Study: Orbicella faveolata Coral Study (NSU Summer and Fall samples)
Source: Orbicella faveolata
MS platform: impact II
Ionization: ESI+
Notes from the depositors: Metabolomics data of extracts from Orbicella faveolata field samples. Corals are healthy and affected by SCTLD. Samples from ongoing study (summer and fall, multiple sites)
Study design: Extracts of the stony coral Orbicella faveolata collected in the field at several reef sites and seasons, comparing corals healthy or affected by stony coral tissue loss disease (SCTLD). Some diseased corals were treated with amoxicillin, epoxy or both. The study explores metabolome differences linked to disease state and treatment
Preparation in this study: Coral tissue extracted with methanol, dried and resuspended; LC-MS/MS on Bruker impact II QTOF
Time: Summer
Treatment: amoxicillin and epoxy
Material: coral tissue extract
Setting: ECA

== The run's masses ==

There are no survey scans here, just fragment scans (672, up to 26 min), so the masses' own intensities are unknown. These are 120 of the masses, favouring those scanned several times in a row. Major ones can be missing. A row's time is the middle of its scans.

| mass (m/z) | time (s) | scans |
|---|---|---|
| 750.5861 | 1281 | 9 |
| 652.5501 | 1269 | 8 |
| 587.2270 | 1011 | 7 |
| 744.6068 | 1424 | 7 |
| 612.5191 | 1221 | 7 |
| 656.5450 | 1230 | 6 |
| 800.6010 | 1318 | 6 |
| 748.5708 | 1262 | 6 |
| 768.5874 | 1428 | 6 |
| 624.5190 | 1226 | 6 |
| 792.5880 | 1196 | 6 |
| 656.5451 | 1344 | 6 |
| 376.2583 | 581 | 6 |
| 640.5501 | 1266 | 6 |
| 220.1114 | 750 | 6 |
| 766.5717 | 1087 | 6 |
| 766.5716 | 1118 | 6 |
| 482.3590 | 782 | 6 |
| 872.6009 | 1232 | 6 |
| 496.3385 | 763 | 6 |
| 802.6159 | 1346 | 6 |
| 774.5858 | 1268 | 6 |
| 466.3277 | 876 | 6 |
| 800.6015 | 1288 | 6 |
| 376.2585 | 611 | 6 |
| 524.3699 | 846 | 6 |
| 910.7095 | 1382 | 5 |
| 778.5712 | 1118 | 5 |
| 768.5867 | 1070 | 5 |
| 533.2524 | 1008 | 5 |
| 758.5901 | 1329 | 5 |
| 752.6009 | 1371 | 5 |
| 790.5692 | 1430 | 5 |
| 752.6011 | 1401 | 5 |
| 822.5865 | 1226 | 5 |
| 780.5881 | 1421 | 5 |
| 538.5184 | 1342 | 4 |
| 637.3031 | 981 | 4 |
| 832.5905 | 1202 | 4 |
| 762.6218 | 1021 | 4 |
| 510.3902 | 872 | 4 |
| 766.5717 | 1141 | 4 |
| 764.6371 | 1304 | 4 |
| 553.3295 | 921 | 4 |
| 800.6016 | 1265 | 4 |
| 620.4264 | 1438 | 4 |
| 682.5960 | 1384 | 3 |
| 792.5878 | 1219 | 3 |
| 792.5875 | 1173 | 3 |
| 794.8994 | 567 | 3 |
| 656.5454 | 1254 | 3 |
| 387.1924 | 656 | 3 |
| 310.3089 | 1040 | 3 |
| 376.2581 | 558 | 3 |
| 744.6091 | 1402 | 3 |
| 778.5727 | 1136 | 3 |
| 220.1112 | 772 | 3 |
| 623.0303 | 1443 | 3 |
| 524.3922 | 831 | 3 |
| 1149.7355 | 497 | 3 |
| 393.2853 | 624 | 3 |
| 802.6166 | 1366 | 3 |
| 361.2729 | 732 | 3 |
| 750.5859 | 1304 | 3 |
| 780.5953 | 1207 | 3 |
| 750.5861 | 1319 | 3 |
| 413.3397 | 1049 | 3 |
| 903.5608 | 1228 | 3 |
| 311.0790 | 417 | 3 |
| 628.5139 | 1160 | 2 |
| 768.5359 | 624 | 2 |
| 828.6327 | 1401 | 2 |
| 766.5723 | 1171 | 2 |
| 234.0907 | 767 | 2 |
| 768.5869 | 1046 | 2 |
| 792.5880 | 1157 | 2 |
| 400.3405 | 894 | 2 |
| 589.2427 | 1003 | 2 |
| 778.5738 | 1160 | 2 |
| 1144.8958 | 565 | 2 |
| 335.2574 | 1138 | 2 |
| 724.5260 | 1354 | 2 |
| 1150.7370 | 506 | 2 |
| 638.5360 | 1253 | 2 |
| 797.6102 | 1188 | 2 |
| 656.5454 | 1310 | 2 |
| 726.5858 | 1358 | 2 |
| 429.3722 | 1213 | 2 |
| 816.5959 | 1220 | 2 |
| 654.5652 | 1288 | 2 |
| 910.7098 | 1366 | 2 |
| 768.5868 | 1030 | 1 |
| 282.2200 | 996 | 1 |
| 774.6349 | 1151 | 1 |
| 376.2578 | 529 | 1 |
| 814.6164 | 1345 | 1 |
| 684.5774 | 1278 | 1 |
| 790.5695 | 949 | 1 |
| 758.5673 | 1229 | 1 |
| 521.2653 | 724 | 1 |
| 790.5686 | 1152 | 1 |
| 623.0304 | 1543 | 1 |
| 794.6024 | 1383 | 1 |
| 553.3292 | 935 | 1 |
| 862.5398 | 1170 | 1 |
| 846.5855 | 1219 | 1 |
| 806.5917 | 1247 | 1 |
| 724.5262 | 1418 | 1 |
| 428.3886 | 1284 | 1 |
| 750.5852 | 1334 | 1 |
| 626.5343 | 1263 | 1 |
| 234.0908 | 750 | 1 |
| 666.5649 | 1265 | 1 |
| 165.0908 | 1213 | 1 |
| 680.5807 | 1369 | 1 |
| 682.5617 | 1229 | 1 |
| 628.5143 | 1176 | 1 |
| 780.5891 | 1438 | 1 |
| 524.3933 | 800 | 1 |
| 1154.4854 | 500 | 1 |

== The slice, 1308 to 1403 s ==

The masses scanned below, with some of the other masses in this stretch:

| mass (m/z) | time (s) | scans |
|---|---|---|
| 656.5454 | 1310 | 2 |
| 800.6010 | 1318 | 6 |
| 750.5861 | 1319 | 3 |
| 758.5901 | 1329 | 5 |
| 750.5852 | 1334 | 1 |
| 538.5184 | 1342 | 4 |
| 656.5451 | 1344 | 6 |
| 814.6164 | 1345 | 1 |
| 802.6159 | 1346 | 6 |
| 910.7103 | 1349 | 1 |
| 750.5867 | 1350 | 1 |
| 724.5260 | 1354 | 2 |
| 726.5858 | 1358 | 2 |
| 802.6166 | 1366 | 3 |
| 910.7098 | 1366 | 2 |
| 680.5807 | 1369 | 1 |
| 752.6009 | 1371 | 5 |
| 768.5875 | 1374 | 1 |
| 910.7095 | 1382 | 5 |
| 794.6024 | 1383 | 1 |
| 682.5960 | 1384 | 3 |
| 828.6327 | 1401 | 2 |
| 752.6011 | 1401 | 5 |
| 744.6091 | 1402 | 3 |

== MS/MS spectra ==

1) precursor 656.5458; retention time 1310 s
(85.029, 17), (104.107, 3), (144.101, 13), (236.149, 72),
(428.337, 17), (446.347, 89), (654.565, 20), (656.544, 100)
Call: Fragments are those of a DGTS or DGTA betaine lipid. Mass fits DGTS 28:0, C38H73NO7, as [M+H]+.
Peak formulas, by exact mass:
- 656.544 C38H74NO7+ precursor
- 446.347 C24H48NO6+
- 428.337 C24H46NO5+
- 236.149 C10H22NO5+
- 144.101 C7H14NO2+
- 85.029 C4H5O2+

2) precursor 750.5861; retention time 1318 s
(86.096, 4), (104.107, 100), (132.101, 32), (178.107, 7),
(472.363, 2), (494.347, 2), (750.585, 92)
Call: Composition C44H80NO8+; not identified further. Confidence 0.99.
Peak formulas, by exact mass:
- 750.585 C44H80NO8+ precursor
- 178.107 C7H16NO4+
- 132.101 C6H14NO2+
- 104.107 C5H14NO+

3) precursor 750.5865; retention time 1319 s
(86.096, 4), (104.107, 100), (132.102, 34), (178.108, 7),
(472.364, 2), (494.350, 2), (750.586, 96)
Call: Composition C44H80NO8+; not identified further. Confidence 0.99.
Peak formulas, by exact mass:
- 750.586 C44H80NO8+ precursor
- 178.108 C7H16NO4+
- 132.102 C6H14NO2+
- 104.107 C5H14NO+
- 86.096 C5H12N+

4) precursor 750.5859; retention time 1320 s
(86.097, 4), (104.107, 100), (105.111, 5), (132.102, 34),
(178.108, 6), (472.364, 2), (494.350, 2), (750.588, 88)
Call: Composition C44H80NO8+; not identified further. Confidence 0.99. Likely class: Glycerolipids.
Peak formulas, by exact mass:
- 750.588 C44H80NO8+ precursor
- 178.108 C7H16NO4+
- 132.102 C6H14NO2+
- 104.107 C5H14NO+
- 86.097 C5H12N+

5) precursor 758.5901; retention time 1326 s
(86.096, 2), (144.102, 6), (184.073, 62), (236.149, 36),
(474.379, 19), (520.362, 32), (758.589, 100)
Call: Fragments are those of a DGTS or DGTA betaine lipid. Mass fits DGTS 36:5, C46H79NO7, as [M+H]+. Only the total of carbons and double bonds is known.
Peak formulas, by exact mass:
- 758.589 C46H80NO7+ precursor
- 520.362 C30H50NO6+
- 474.379 C26H52NO6+
- 236.149 C10H22NO5+
- 144.102 C7H14NO2+

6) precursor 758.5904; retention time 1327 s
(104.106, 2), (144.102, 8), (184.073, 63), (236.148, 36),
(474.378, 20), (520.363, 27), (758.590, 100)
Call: [M+H]+ of DGTS 36:5, C46H79NO7 (rule-based lipid annotation).
Peak formulas, by exact mass:
- 758.590 C46H80NO7+ precursor
- 520.363 C30H50NO6+
- 474.378 C26H52NO6+
- 236.148 C10H22NO5+
- 144.102 C7H14NO2+

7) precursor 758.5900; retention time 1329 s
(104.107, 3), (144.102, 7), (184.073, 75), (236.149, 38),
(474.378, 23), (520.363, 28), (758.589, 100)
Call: DGTS 36:5, C46H79NO7, [M+H]+; DGTS or DGTA betaine lipid by its class-specific fragments.
Peak formulas, by exact mass:
- 758.589 C46H80NO7+ precursor
- 520.363 C30H50NO6+
- 474.378 C26H52NO6+
- 236.149 C10H22NO5+
- 144.102 C7H14NO2+

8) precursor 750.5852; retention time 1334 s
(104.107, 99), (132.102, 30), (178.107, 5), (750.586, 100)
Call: Composition C44H80NO8+; not identified further. Confidence 0.99.
Peak formulas, by exact mass:
- 750.586 C44H80NO8+ precursor
- 178.107 C7H16NO4+
- 132.102 C6H14NO2+
- 104.107 C5H14NO+

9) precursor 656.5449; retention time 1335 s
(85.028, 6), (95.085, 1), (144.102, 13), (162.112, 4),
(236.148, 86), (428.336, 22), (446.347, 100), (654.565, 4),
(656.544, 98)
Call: Level 3: DGTS 28:0 | C38H73NO7 | [M+H]+.
Peak formulas, by exact mass:
- 656.544 C38H74NO7+ precursor
- 446.347 C24H48NO6+
- 428.336 C24H46NO5+
- 236.148 C10H22NO5+
- 162.112 C7H16NO3+
- 144.102 C7H14NO2+
- 85.028 C4H5O2+

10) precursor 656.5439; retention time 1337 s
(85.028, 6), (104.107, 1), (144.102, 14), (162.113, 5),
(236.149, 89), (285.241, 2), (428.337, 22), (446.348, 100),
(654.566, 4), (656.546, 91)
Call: Fragments are those of a DGTS or DGTA betaine lipid. Mass fits DGTS 28:0, C38H73NO7, as [M+H]+.
Peak formulas, by exact mass:
- 656.546 C38H74NO7+ precursor
- 446.348 C24H48NO6+
- 428.337 C24H46NO5+
- 236.149 C10H22NO5+
- 162.113 C7H16NO3+
- 144.102 C7H14NO2+
- 85.028 C4H5O2+

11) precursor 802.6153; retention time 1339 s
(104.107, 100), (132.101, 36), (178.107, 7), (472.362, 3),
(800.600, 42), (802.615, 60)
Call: C48H84NO8+; most likely C48H83NO8 as [M+H]+. No structure assigned. Confidence 0.96. Likely class: Glycerolipids.
Peak formulas, by exact mass:
- 802.615 C48H84NO8+ precursor
- 178.107 C7H16NO4+
- 132.101 C6H14NO2+
- 104.107 C5H14NO+

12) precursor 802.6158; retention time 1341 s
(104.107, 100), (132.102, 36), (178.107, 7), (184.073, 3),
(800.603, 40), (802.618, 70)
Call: C48H84NO8+; most likely C48H83NO8 as [M+H]+. No structure assigned. Confidence 0.96.
Peak formulas, by exact mass:
- 802.618 C48H84NO8+ precursor
- 178.107 C7H16NO4+
- 132.102 C6H14NO2+
- 104.107 C5H14NO+

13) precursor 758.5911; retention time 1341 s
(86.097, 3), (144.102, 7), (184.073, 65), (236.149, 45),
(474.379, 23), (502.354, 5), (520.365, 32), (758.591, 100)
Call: Level 3: DGTS 36:5 | C46H79NO7 | [M+H]+.
Peak formulas, by exact mass:
- 758.591 C46H80NO7+ precursor
- 520.365 C30H50NO6+
- 502.354 C30H48NO5+
- 474.379 C26H52NO6+
- 236.149 C10H22NO5+
- 144.102 C7H14NO2+

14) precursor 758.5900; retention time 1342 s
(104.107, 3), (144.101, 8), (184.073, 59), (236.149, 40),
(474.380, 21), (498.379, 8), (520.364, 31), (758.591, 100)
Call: DGTS or DGTA betaine lipid; DGTS 36:5; C46H79NO7; [M+H]+. Only the total of carbons and double bonds is known.
Peak formulas, by exact mass:
- 758.591 C46H80NO7+ precursor
- 520.364 C30H50NO6+
- 498.379 C28H52NO6+
- 474.380 C26H52NO6+
- 236.149 C10H22NO5+
- 144.101 C7H14NO2+

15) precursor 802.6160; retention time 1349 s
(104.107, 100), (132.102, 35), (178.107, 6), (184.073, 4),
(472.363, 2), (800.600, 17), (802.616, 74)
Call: C48H84NO8+; most likely C48H83NO8 as [M+H]+. No structure assigned. Confidence 0.96.
Peak formulas, by exact mass:
- 802.616 C48H84NO8+ precursor
- 178.107 C7H16NO4+
- 132.102 C6H14NO2+
- 104.107 C5H14NO+

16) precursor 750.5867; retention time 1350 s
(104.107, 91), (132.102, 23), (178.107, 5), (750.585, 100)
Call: Composition C44H80NO8+; not identified further. Confidence 0.99.
Peak formulas, by exact mass:
- 750.585 C44H80NO8+ precursor
- 178.107 C7H16NO4+
- 132.102 C6H14NO2+
- 104.107 C5H14NO+

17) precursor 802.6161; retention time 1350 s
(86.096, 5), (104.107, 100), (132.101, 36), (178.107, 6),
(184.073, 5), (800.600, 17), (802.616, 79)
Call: C48H84NO8+; most likely C48H83NO8 as [M+H]+. No structure assigned. Confidence 0.96. Likely class: Glycerolipids.
Peak formulas, by exact mass:
- 802.616 C48H84NO8+ precursor
- 178.107 C7H16NO4+
- 132.101 C6H14NO2+
- 104.107 C5H14NO+
- 86.096 C5H12N+

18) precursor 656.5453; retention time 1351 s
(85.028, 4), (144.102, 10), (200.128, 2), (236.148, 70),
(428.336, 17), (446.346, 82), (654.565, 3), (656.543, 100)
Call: DGTS or DGTA betaine lipid; DGTS 28:0; C38H73NO7; [M+H]+.
Peak formulas, by exact mass:
- 656.543 C38H74NO7+ precursor
- 446.346 C24H48NO6+
- 428.336 C24H46NO5+
- 236.148 C10H22NO5+
- 144.102 C7H14NO2+
- 85.028 C4H5O2+

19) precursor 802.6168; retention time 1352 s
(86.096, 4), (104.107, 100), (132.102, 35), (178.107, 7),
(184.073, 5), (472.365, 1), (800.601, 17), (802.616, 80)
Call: C48H84NO8+; most likely C48H83NO8 as [M+H]+. No structure assigned. Confidence 0.96. Likely class: Glycerolipids.
Peak formulas, by exact mass:
- 802.616 C48H84NO8+ precursor
- 178.107 C7H16NO4+
- 132.102 C6H14NO2+
- 104.107 C5H14NO+
- 86.096 C5H12N+

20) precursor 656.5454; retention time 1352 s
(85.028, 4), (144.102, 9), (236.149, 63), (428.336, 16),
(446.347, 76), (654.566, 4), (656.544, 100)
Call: Level 3: DGTS 28:0 | C38H73NO7 | [M+H]+.
Peak formulas, by exact mass:
- 656.544 C38H74NO7+ precursor
- 446.347 C24H48NO6+
- 428.336 C24H46NO5+
- 236.149 C10H22NO5+
- 144.102 C7H14NO2+
- 85.028 C4H5O2+

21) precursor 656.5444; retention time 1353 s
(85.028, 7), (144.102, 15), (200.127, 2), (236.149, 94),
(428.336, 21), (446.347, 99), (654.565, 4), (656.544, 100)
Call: Level 3: DGTS 28:0 | C38H73NO7 | [M+H]+. Only the total of carbons and double bonds is known.
Peak formulas, by exact mass:
- 656.544 C38H74NO7+ precursor
- 446.347 C24H48NO6+
- 428.336 C24H46NO5+
- 236.149 C10H22NO5+
- 144.102 C7H14NO2+
- 85.028 C4H5O2+

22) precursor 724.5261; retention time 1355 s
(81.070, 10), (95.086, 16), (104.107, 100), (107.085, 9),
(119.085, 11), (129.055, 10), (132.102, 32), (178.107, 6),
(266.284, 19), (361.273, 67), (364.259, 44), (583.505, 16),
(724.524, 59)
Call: C41H75NO7P+; most likely C41H74NO7P as [M+H]+. No structure assigned. Confidence 0.96.
Peak formulas, by exact mass:
- 724.524 C41H75NO7P+ precursor
- 361.273 C23H37O3+
- 266.284 C18H36N+
- 178.107 C7H16NO4+
- 132.102 C6H14NO2+
- 129.055 C6H9O3+
- 119.085 C9H11+
- 107.085 C8H11+
- 104.107 C5H14NO+
- 95.086 C7H11+
- 81.070 C6H9+

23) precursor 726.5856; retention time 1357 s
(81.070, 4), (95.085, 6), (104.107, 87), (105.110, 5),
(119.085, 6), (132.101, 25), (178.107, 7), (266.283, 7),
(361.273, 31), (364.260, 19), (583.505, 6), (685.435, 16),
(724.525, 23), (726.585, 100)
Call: C42H80NO8+; most likely C42H79NO8 as [M+H]+. No structure assigned. Confidence 0.96.
Peak formulas, by exact mass:
- 726.585 C42H80NO8+ precursor
- 364.260 C22H36O4+•
- 361.273 C23H37O3+
- 266.283 C18H36N+
- 178.107 C7H16NO4+
- 132.101 C6H14NO2+
- 119.085 C9H11+
- 104.107 C5H14NO+
- 95.085 C7H11+
- 81.070 C6H9+

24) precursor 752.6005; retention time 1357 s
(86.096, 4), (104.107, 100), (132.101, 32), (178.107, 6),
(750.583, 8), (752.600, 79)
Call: Tentative composition C44H82NO8+.
Peak formulas, by exact mass:
- 752.600 C44H82NO8+ precursor
- 178.107 C7H16NO4+
- 132.101 C6H14NO2+
- 104.107 C5H14NO+
- 86.096 C5H12N+

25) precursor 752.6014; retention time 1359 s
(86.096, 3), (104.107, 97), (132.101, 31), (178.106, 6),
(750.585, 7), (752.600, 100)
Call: Tentative composition C44H82NO8+.
Peak formulas, by exact mass:
- 752.600 C44H82NO8+ precursor
- 178.106 C7H16NO4+
- 132.101 C6H14NO2+
- 104.107 C5H14NO+

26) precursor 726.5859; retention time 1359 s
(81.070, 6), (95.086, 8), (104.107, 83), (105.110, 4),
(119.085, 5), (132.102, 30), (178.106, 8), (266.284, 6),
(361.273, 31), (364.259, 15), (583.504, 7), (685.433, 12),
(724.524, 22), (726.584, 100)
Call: C42H80NO8+; most likely C42H79NO8 as [M+H]+. No structure assigned. Confidence 0.96.
Peak formulas, by exact mass:
- 726.584 C42H80NO8+ precursor
- 361.273 C23H37O3+
- 266.284 C18H36N+
- 132.102 C6H14NO2+
- 119.085 C9H11+
- 104.107 C5H14NO+
- 95.086 C7H11+
- 81.070 C6H9+

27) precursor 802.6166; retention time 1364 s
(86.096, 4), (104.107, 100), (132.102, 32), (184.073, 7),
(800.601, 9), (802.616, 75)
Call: C48H84NO8+; most likely C48H83NO8 as [M+H]+. No structure assigned. Confidence 0.95.
Peak formulas, by exact mass:
- 802.616 C48H84NO8+ precursor
- 132.102 C6H14NO2+
- 104.107 C5H14NO+
- 86.096 C5H12N+

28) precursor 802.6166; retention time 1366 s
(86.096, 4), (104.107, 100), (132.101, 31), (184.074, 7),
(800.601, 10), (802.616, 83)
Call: C48H84NO8+; most likely C48H83NO8 as [M+H]+. No structure assigned. Confidence 0.95.
Peak formulas, by exact mass:
- 802.616 C48H84NO8+ precursor
- 132.101 C6H14NO2+
- 104.107 C5H14NO+
- 86.096 C5H12N+

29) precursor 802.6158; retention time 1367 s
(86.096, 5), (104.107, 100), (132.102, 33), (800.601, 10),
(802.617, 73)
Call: C48H84NO8+; most likely C48H83NO8 as [M+H]+. No structure assigned. Confidence 0.95. Likely class: Glycerolipids.
Peak formulas, by exact mass:
- 802.617 C48H84NO8+ precursor
- 132.102 C6H14NO2+
- 104.107 C5H14NO+
- 86.096 C5H12N+

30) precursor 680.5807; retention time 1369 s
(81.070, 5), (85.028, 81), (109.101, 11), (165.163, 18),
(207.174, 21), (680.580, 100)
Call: Formula only (level 4): C41H74O6, [M+NH4]+.
Peak formulas, by exact mass:
- 680.580 C41H78NO6+ precursor
- 207.174 C14H23O+
- 165.163 C12H21+
- 109.101 C8H13+
- 85.028 C4H5O2+
- 81.070 C6H9+

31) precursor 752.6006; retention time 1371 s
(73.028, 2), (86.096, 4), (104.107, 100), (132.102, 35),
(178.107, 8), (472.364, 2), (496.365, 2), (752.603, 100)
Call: Tentative composition C44H82NO8+.
Peak formulas, by exact mass:
- 752.603 C44H82NO8+ precursor
- 178.107 C7H16NO4+
- 132.102 C6H14NO2+
- 104.107 C5H14NO+
- 86.096 C5H12N+

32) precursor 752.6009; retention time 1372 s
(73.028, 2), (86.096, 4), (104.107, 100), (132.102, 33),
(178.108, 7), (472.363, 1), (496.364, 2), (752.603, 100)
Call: Tentative composition C44H82NO8+.
Peak formulas, by exact mass:
- 752.603 C44H82NO8+ precursor
- 178.108 C7H16NO4+
- 132.102 C6H14NO2+
- 104.107 C5H14NO+

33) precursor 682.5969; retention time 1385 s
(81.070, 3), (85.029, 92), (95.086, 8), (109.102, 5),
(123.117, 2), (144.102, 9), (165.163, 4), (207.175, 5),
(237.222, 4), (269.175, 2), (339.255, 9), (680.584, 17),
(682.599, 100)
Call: Level 4: C41H80NO6+.
Peak formulas, by exact mass:
- 682.599 C41H80NO6+ precursor
- 165.163 C12H21+
- 109.102 C8H13+
- 95.086 C7H11+
- 85.029 C4H5O2+

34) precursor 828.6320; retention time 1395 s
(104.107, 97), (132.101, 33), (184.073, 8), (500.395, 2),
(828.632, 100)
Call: Tentative composition C50H86NO8+.
Peak formulas, by exact mass:
- 828.632 C50H86NO8+ precursor
- 132.101 C6H14NO2+
- 104.107 C5H14NO+

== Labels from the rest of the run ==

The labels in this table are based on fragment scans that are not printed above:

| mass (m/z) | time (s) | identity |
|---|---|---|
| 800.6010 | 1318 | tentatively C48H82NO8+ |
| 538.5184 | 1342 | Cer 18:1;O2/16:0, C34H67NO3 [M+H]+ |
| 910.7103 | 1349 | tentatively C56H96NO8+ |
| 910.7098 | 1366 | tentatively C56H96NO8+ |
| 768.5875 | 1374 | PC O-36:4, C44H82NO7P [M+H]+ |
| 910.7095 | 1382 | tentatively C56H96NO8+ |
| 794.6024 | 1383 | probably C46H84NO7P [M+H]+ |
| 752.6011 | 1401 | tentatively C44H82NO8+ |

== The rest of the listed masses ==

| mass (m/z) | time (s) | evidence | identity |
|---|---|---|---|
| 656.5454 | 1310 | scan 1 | DGTS 28:0, C38H73NO7 [M+H]+ |
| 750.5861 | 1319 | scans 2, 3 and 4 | C44H80NO8+ |
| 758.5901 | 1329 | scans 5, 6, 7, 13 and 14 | DGTS 36:5, C46H79NO7 [M+H]+ |
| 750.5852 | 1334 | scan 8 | C44H80NO8+ |
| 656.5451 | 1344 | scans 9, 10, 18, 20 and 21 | DGTS 28:0, C38H73NO7 [M+H]+ |
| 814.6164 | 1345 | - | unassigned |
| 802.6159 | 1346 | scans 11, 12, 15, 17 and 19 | probably C48H83NO8 [M+H]+ |
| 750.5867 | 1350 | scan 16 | C44H80NO8+ |
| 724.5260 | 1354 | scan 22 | probably C41H74NO7P [M+H]+ |
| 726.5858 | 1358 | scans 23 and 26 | probably C42H79NO8 [M+H]+ |
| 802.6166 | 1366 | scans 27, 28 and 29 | probably C48H83NO8 [M+H]+ |
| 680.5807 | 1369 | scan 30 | probably C41H74O6 [M+NH4]+ |
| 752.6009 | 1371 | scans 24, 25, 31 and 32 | tentatively C44H82NO8+ |
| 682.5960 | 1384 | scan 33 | C41H80NO6+ |
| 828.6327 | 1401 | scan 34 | tentatively C50H86NO8+ |
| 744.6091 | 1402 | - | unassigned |